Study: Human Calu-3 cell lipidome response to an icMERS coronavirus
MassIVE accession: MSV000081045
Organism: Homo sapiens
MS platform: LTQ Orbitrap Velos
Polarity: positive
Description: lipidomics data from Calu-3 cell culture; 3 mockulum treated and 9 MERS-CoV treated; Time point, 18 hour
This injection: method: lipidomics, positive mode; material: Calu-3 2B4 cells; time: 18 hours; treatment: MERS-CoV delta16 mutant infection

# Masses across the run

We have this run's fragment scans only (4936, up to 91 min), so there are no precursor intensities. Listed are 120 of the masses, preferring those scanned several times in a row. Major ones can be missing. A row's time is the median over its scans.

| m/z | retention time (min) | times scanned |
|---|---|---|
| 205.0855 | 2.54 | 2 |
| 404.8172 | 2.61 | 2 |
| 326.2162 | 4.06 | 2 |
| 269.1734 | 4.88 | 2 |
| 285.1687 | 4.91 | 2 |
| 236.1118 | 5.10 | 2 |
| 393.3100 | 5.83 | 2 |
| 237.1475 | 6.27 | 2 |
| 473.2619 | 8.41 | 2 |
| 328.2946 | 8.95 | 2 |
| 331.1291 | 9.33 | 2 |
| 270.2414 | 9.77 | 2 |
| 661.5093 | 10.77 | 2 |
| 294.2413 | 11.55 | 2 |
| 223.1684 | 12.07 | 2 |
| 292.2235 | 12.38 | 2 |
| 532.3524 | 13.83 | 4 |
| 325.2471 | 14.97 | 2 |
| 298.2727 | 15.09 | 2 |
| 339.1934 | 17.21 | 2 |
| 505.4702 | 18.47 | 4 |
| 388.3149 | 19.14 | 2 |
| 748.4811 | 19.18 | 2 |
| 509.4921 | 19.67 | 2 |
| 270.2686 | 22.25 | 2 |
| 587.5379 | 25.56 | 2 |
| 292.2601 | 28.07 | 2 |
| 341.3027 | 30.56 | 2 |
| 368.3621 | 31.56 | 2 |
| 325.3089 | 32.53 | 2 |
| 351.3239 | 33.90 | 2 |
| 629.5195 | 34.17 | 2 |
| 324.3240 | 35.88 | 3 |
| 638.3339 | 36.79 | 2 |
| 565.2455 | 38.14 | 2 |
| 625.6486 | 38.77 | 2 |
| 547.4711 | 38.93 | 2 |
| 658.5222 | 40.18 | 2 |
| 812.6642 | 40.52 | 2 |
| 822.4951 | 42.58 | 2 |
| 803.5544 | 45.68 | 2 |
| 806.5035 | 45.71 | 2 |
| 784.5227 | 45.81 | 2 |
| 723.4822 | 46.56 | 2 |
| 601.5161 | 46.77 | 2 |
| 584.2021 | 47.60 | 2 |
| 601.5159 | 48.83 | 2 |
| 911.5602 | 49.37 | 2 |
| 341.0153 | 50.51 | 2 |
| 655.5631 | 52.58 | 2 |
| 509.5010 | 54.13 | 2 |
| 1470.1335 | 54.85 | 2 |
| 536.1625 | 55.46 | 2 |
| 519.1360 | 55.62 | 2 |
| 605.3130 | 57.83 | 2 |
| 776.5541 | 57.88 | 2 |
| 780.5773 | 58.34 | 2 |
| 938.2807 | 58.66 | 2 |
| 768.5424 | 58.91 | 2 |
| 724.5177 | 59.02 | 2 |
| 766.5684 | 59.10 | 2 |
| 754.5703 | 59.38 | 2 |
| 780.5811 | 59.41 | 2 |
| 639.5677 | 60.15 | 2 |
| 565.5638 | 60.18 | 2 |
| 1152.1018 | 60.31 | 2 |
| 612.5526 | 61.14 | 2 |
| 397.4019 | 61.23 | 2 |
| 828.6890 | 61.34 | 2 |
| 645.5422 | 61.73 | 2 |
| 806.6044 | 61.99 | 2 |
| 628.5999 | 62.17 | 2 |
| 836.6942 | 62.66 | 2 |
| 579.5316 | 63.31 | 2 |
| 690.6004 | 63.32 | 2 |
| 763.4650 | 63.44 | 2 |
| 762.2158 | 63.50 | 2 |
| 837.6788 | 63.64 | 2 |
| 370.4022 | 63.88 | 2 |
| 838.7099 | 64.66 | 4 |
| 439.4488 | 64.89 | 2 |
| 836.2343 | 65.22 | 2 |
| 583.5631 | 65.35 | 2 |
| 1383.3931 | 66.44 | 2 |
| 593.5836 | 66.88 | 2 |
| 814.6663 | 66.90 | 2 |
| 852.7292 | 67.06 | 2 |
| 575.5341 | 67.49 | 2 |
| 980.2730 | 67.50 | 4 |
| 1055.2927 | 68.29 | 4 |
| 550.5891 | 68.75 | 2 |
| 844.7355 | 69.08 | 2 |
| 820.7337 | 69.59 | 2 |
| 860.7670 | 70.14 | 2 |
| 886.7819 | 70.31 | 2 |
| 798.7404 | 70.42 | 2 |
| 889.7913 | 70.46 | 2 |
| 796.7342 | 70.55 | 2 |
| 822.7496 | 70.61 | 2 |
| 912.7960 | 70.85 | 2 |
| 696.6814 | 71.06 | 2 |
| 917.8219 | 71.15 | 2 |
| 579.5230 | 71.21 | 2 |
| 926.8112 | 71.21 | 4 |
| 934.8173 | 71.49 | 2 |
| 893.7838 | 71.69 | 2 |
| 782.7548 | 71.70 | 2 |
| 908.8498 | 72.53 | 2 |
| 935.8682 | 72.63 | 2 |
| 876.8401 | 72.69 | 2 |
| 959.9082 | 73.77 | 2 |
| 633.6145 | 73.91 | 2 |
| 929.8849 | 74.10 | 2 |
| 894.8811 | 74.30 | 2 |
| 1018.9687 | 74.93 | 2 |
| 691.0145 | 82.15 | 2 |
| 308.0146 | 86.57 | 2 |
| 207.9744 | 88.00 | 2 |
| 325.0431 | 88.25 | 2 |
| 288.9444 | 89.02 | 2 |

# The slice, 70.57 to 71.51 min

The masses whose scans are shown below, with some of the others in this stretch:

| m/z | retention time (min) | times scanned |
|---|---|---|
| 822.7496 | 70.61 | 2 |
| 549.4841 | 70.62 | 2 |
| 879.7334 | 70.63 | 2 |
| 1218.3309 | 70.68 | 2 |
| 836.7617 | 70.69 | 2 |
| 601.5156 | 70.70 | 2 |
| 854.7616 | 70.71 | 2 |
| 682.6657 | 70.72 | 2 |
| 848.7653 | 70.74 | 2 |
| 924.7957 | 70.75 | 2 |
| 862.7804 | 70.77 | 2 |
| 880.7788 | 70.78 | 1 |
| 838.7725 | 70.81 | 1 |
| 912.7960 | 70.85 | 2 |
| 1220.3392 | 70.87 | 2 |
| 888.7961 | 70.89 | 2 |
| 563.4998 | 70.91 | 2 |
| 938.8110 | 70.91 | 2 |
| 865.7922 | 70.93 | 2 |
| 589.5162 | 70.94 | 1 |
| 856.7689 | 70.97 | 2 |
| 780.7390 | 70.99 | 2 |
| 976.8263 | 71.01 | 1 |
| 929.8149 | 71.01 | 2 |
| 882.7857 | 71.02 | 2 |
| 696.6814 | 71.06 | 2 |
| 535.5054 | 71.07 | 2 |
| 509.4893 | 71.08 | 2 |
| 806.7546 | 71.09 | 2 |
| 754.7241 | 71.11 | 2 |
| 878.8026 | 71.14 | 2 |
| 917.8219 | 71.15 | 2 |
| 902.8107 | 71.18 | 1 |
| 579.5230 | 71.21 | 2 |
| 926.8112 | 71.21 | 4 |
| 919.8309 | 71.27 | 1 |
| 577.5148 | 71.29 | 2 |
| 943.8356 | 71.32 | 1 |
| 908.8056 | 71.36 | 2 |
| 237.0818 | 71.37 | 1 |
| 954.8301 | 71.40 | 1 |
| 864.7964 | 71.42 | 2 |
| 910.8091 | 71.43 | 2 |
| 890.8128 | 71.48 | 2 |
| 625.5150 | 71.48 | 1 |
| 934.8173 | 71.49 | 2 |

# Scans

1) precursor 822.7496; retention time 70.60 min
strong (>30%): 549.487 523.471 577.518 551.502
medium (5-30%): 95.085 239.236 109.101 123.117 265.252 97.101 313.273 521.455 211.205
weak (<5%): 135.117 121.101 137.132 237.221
Lipid: TG 48:1 (C51H96O6, [M+NH4]+).
Peak formulas, by exact mass:
  577.518: C37H69O4+
  551.502: C35H67O4+
  549.487: C35H65O4+
  523.471: C33H63O4+
  521.455: C33H61O4+
  313.273: C19H37O3+
  265.252: C18H33O+
  239.236: C16H31O+
  237.221: C16H29O+
  211.205: C14H27O+
  137.132: C10H17+
  135.117: C10H15+
  123.117: C9H15+
  121.101: C9H13+
  109.101: C8H13+
  97.101: C7H13+
  95.085: C7H11+

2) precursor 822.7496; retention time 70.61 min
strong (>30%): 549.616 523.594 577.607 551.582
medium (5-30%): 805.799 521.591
The ion is C51H100NO6+. A better scan would help confirm this.

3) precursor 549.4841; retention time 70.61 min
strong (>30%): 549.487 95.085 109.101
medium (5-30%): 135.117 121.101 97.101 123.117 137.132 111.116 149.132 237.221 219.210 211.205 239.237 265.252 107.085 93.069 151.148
The ion is C35H65O4+. Confidence 0.99. Class: Glycerolipids.
Peak formulas, by exact mass:
  549.487: precursor
  265.252: C18H33O+
  239.237: C16H31O+
  237.221: C16H29O+
  219.210: C16H27+
  211.205: C14H27O+
  151.148: C11H19+
  149.132: C11H17+
  137.132: C10H17+
  135.117: C10H15+
  123.117: C9H15+
  121.101: C9H13+
  111.116: C8H15+
  109.101: C8H13+
  107.085: C8H11+
  97.101: C7H13+
  95.085: C7H11+
  93.069: C7H9+

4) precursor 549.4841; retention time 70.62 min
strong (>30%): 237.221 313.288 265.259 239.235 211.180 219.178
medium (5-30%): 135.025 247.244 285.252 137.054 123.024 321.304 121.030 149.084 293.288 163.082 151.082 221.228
The ion is C35H65O4+. A better scan would help confirm this.

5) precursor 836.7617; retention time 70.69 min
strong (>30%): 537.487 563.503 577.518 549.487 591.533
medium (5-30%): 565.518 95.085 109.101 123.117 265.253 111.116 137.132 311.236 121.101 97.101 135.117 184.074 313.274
Level 3: TG 49:1 | C52H98O6 | [M+NH4]+.
Peak formulas, by exact mass:
  591.533: C38H71O4+
  577.518: C37H69O4+
  565.518: C36H69O4+
  563.503: C36H67O4+
  549.487: C35H65O4+
  537.487: C34H65O4+
  313.274: C19H37O3+
  311.236: C22H31O+
  265.253: C18H33O+
  137.132: C10H17+
  135.117: C10H15+
  123.117: C9H15+
  121.101: C9H13+
  111.116: C8H15+
  109.101: C8H13+
  97.101: C7H13+
  95.085: C7H11+

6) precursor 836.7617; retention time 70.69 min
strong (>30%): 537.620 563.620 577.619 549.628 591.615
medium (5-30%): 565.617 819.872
The ion is C52H102NO6+. A better scan would help confirm this.

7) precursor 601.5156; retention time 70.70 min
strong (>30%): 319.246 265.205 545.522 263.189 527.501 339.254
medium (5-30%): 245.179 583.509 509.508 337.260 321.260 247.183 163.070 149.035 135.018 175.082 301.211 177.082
Ion formula probably C39H69O4+. A better scan would help confirm this. Some main peaks are unassigned, so the spectrum may be mixed.

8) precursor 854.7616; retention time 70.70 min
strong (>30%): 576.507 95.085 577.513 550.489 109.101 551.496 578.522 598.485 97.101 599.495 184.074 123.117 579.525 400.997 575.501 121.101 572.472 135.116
By mass alone: 135.116 C10H15+, 123.117 C9H15+, 121.101 C9H13+, 109.101 C8H13+, 97.101 C7H13+, 95.085 C7H11+.

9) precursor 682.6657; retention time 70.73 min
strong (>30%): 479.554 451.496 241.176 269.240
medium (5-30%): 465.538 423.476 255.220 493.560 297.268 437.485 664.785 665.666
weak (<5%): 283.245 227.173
Ion formula probably C43H88NO4+. A better scan would help confirm this.

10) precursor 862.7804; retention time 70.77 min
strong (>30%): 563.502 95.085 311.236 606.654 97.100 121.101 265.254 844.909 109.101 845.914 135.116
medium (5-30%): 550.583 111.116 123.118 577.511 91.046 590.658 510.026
The ion is C54H104NO6+. Confidence 0.98. Class: Glycerolipids.
Peak formulas, by exact mass:
  606.654: C41H84NO+
  590.658: C41H84N+
  563.502: C36H67O4+
  311.236: C22H31O+
  135.116: C10H15+
  123.118: C9H15+
  121.101: C9H13+
  109.101: C8H13+
  97.100: C7H13+
  95.085: C7H11+

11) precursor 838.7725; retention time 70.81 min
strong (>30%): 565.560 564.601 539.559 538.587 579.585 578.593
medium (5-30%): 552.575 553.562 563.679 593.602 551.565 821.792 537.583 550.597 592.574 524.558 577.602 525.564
Ion formula probably C52H102NO6+. The selected precursor is its M+2 isotope peak.

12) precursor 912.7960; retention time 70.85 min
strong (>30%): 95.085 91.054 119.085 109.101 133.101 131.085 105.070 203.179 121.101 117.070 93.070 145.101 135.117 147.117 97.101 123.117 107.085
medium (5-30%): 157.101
C58H106NO6+; most likely C58H102O6 as [M+NH4]+. No structure assigned. Confidence 0.96. Class: Glycerolipids.
Peak formulas, by exact mass:
  203.179: C15H23+
  157.101: C12H13+
  147.117: C11H15+
  145.101: C11H13+
  135.117: C10H15+
  133.101: C10H13+
  131.085: C10H11+
  123.117: C9H15+
  121.101: C9H13+
  119.085: C9H11+
  117.070: C9H9+
  109.101: C8H13+
  107.085: C8H11+
  105.070: C8H9+
  97.101: C7H13+
  95.085: C7H11+
  93.070: C7H9+
  91.054: C7H7+

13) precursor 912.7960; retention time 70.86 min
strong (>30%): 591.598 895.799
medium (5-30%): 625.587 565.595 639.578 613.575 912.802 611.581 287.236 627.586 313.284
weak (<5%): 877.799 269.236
Ion formula probably C58H106NO6+.

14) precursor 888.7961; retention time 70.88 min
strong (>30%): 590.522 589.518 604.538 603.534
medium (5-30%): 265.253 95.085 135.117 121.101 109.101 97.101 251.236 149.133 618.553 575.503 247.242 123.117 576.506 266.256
[M+NH4]+ of TG 53:3, C56H102O6 (rule-based lipid annotation).
Peak formulas, by exact mass:
  603.534: C39H71O4+
  589.518: C38H69O4+
  575.503: C37H67O4+
  265.253: C18H33O+
  251.236: C17H31O+
  247.242: C18H31+
  149.133: C11H17+
  135.117: C10H15+
  123.117: C9H15+
  121.101: C9H13+
  109.101: C8H13+
  97.101: C7H13+
  95.085: C7H11+

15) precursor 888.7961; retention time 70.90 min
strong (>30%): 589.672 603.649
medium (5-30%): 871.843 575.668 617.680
The ion is C56H106NO6+. A better scan would help confirm this.

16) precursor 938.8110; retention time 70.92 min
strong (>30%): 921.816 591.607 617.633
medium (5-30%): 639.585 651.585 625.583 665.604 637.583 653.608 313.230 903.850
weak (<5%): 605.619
The ion is C60H108NO6+. Confidence 0.93. Class: Glycerolipids.
Peak formulas, by exact mass:
  921.816: C60H107NO5+•
  653.608: C41H81O5+
  591.607: C40H79O2+

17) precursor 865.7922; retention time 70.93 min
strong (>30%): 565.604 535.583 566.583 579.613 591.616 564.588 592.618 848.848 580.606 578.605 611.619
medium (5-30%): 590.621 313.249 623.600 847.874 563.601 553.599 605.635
Ion formula probably C53H105N2O6+. This ion alone may not settle the call.

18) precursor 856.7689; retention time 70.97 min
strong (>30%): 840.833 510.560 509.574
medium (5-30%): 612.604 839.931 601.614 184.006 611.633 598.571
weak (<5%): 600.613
Ion formula probably C55H102NO5+. A better scan would help confirm this.

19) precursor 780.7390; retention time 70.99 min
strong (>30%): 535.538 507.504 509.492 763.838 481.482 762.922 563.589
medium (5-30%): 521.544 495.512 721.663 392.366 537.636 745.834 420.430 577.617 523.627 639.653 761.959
Ion formula probably C49H98NO5+.

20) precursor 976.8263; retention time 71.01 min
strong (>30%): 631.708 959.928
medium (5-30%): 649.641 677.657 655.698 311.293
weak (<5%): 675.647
The ion is C63H110NO6+. A better scan would help confirm this. Confidence 0.96.
Peak formulas, by exact mass:
  677.657: C48H85O+
  631.708: C45H91+

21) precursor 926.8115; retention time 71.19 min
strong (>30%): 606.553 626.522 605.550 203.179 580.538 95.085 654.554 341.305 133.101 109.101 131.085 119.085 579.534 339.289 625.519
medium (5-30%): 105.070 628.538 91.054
triacylglycerol; TG 56:5; C59H104O6; [M+NH4]+.
Peak formulas, by exact mass:
  625.519: C41H69O4+
  605.550: C39H73O4+
  579.534: C37H71O4+
  341.305: C21H41O3+
  339.289: C21H39O3+
  203.179: C15H23+
  133.101: C10H13+
  131.085: C10H11+
  119.085: C9H11+
  109.101: C8H13+
  105.070: C8H9+
  95.085: C7H11+
  91.054: C7H7+

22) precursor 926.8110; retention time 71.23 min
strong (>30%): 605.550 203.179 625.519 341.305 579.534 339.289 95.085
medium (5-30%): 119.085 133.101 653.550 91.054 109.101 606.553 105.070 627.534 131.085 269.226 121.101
[M+NH4]+ of TG 56:5, C59H104O6 (rule-based lipid annotation).
Peak formulas, by exact mass:
  653.550: C43H73O4+
  627.534: C41H71O4+
  625.519: C41H69O4+
  605.550: C39H73O4+
  579.534: C37H71O4+
  341.305: C21H41O3+
  339.289: C21H39O3+
  269.226: C20H29+
  203.179: C15H23+
  133.101: C10H13+
  131.085: C10H11+
  121.101: C9H13+
  119.085: C9H11+
  109.101: C8H13+
  105.070: C8H9+
  95.085: C7H11+
  91.054: C7H7+

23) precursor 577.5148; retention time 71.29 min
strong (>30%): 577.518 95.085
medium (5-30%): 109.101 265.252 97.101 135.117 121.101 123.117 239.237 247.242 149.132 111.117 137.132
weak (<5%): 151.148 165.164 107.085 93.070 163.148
The ion is C37H69O4+. Confidence 1.00. Class: Glycerolipids.
Peak formulas, by exact mass:
  577.518: precursor
  265.252: C18H33O+
  247.242: C18H31+
  239.237: C16H31O+
  165.164: C12H21+
  163.148: C12H19+
  151.148: C11H19+
  149.132: C11H17+
  137.132: C10H17+
  135.117: C10H15+
  123.117: C9H15+
  121.101: C9H13+
  111.117: C8H15+
  109.101: C8H13+
  107.085: C8H11+
  97.101: C7H13+
  95.085: C7H11+
  93.070: C7H9+

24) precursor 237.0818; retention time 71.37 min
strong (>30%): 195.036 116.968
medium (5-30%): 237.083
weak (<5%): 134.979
Likely inorganic or metal-containing ion. Confidence 0.93.

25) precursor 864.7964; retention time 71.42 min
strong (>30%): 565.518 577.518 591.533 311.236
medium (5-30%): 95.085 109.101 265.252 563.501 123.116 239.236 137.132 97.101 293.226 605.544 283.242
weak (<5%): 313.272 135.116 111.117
Lipid: TG 51:1 (C54H102O6, [M+NH4]+).
Peak formulas, by exact mass:
  591.533: C38H71O4+
  577.518: C37H69O4+
  565.518: C36H69O4+
  563.501: C36H67O4+
  313.272: C19H37O3+
  311.236: C22H31O+
  293.226: C22H29+
  283.242: C21H31+
  265.252: C18H33O+
  239.236: C16H31O+
  137.132: C10H17+
  135.116: C10H15+
  123.116: C9H15+
  111.117: C8H15+
  109.101: C8H13+
  97.101: C7H13+
  95.085: C7H11+

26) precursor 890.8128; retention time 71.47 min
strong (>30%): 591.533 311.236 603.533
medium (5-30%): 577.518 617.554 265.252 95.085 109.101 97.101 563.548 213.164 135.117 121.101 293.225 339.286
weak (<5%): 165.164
triacylglycerol; TG 53:2; C56H104O6; [M+NH4]+.
Peak formulas, by exact mass:
  603.533: C39H71O4+
  591.533: C38H71O4+
  577.518: C37H69O4+
  311.236: C22H31O+
  293.225: C22H29+
  265.252: C18H33O+
  213.164: C16H21+
  165.164: C12H21+
  135.117: C10H15+
  121.101: C9H13+
  109.101: C8H13+
  97.101: C7H13+
  95.085: C7H11+

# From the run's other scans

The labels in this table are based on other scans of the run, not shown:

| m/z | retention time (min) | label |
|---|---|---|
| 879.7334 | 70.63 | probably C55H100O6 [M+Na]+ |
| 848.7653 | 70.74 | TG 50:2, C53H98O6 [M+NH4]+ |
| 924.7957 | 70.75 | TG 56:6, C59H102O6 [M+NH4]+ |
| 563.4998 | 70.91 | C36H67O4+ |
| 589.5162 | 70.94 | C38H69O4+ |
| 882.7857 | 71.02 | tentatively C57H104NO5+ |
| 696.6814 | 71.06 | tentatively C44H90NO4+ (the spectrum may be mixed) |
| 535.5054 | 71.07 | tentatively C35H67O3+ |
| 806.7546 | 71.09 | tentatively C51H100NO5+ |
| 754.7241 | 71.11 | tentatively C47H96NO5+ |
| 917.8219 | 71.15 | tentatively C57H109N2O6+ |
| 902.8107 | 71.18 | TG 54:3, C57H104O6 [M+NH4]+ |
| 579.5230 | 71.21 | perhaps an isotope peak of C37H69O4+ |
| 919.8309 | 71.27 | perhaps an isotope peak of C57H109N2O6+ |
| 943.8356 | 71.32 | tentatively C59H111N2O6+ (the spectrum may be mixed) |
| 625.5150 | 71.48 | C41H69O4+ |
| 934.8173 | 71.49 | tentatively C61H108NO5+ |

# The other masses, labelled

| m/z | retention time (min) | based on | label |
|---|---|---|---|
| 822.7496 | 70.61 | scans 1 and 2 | TG 48:1, C51H96O6 [M+NH4]+ |
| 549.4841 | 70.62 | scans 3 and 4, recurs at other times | C35H65O4+ (perhaps background, or a peak's tail) |
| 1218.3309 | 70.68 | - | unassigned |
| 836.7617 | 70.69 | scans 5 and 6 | TG 49:1, C52H98O6 [M+NH4]+ |
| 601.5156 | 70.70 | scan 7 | tentatively C39H69O4+ (the spectrum may be mixed) |
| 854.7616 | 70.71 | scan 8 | unassigned |
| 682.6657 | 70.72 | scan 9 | tentatively C43H88NO4+ |
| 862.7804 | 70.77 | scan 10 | C54H104NO6+ |
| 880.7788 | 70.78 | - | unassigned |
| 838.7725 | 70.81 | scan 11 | perhaps an isotope peak of C52H102NO6+ |
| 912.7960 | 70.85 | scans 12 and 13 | probably C58H102O6 [M+NH4]+ |
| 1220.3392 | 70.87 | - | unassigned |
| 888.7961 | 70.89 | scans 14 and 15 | TG 53:3, C56H102O6 [M+NH4]+ |
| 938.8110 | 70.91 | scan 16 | C60H108NO6+ |
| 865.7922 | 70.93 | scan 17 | tentatively C53H105N2O6+ |
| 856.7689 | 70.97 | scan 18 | tentatively C55H102NO5+ |
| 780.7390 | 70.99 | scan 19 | tentatively C49H98NO5+ |
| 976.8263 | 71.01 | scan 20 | probably C63H110NO6+ |
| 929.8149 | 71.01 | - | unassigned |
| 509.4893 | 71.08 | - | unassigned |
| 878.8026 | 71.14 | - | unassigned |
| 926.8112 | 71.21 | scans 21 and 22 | TG 56:5, C59H104O6 [M+NH4]+ |
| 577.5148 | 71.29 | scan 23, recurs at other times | C37H69O4+ (perhaps background, or a peak's tail) |
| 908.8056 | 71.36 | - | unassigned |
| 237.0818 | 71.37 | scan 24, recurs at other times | probably an inorganic or metal-containing ion (perhaps background, or a peak's tail) |
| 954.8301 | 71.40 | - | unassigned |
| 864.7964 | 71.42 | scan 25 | TG 51:1, C54H102O6 [M+NH4]+ |
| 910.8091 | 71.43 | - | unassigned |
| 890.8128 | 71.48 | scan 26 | TG 53:2, C56H104O6 [M+NH4]+ |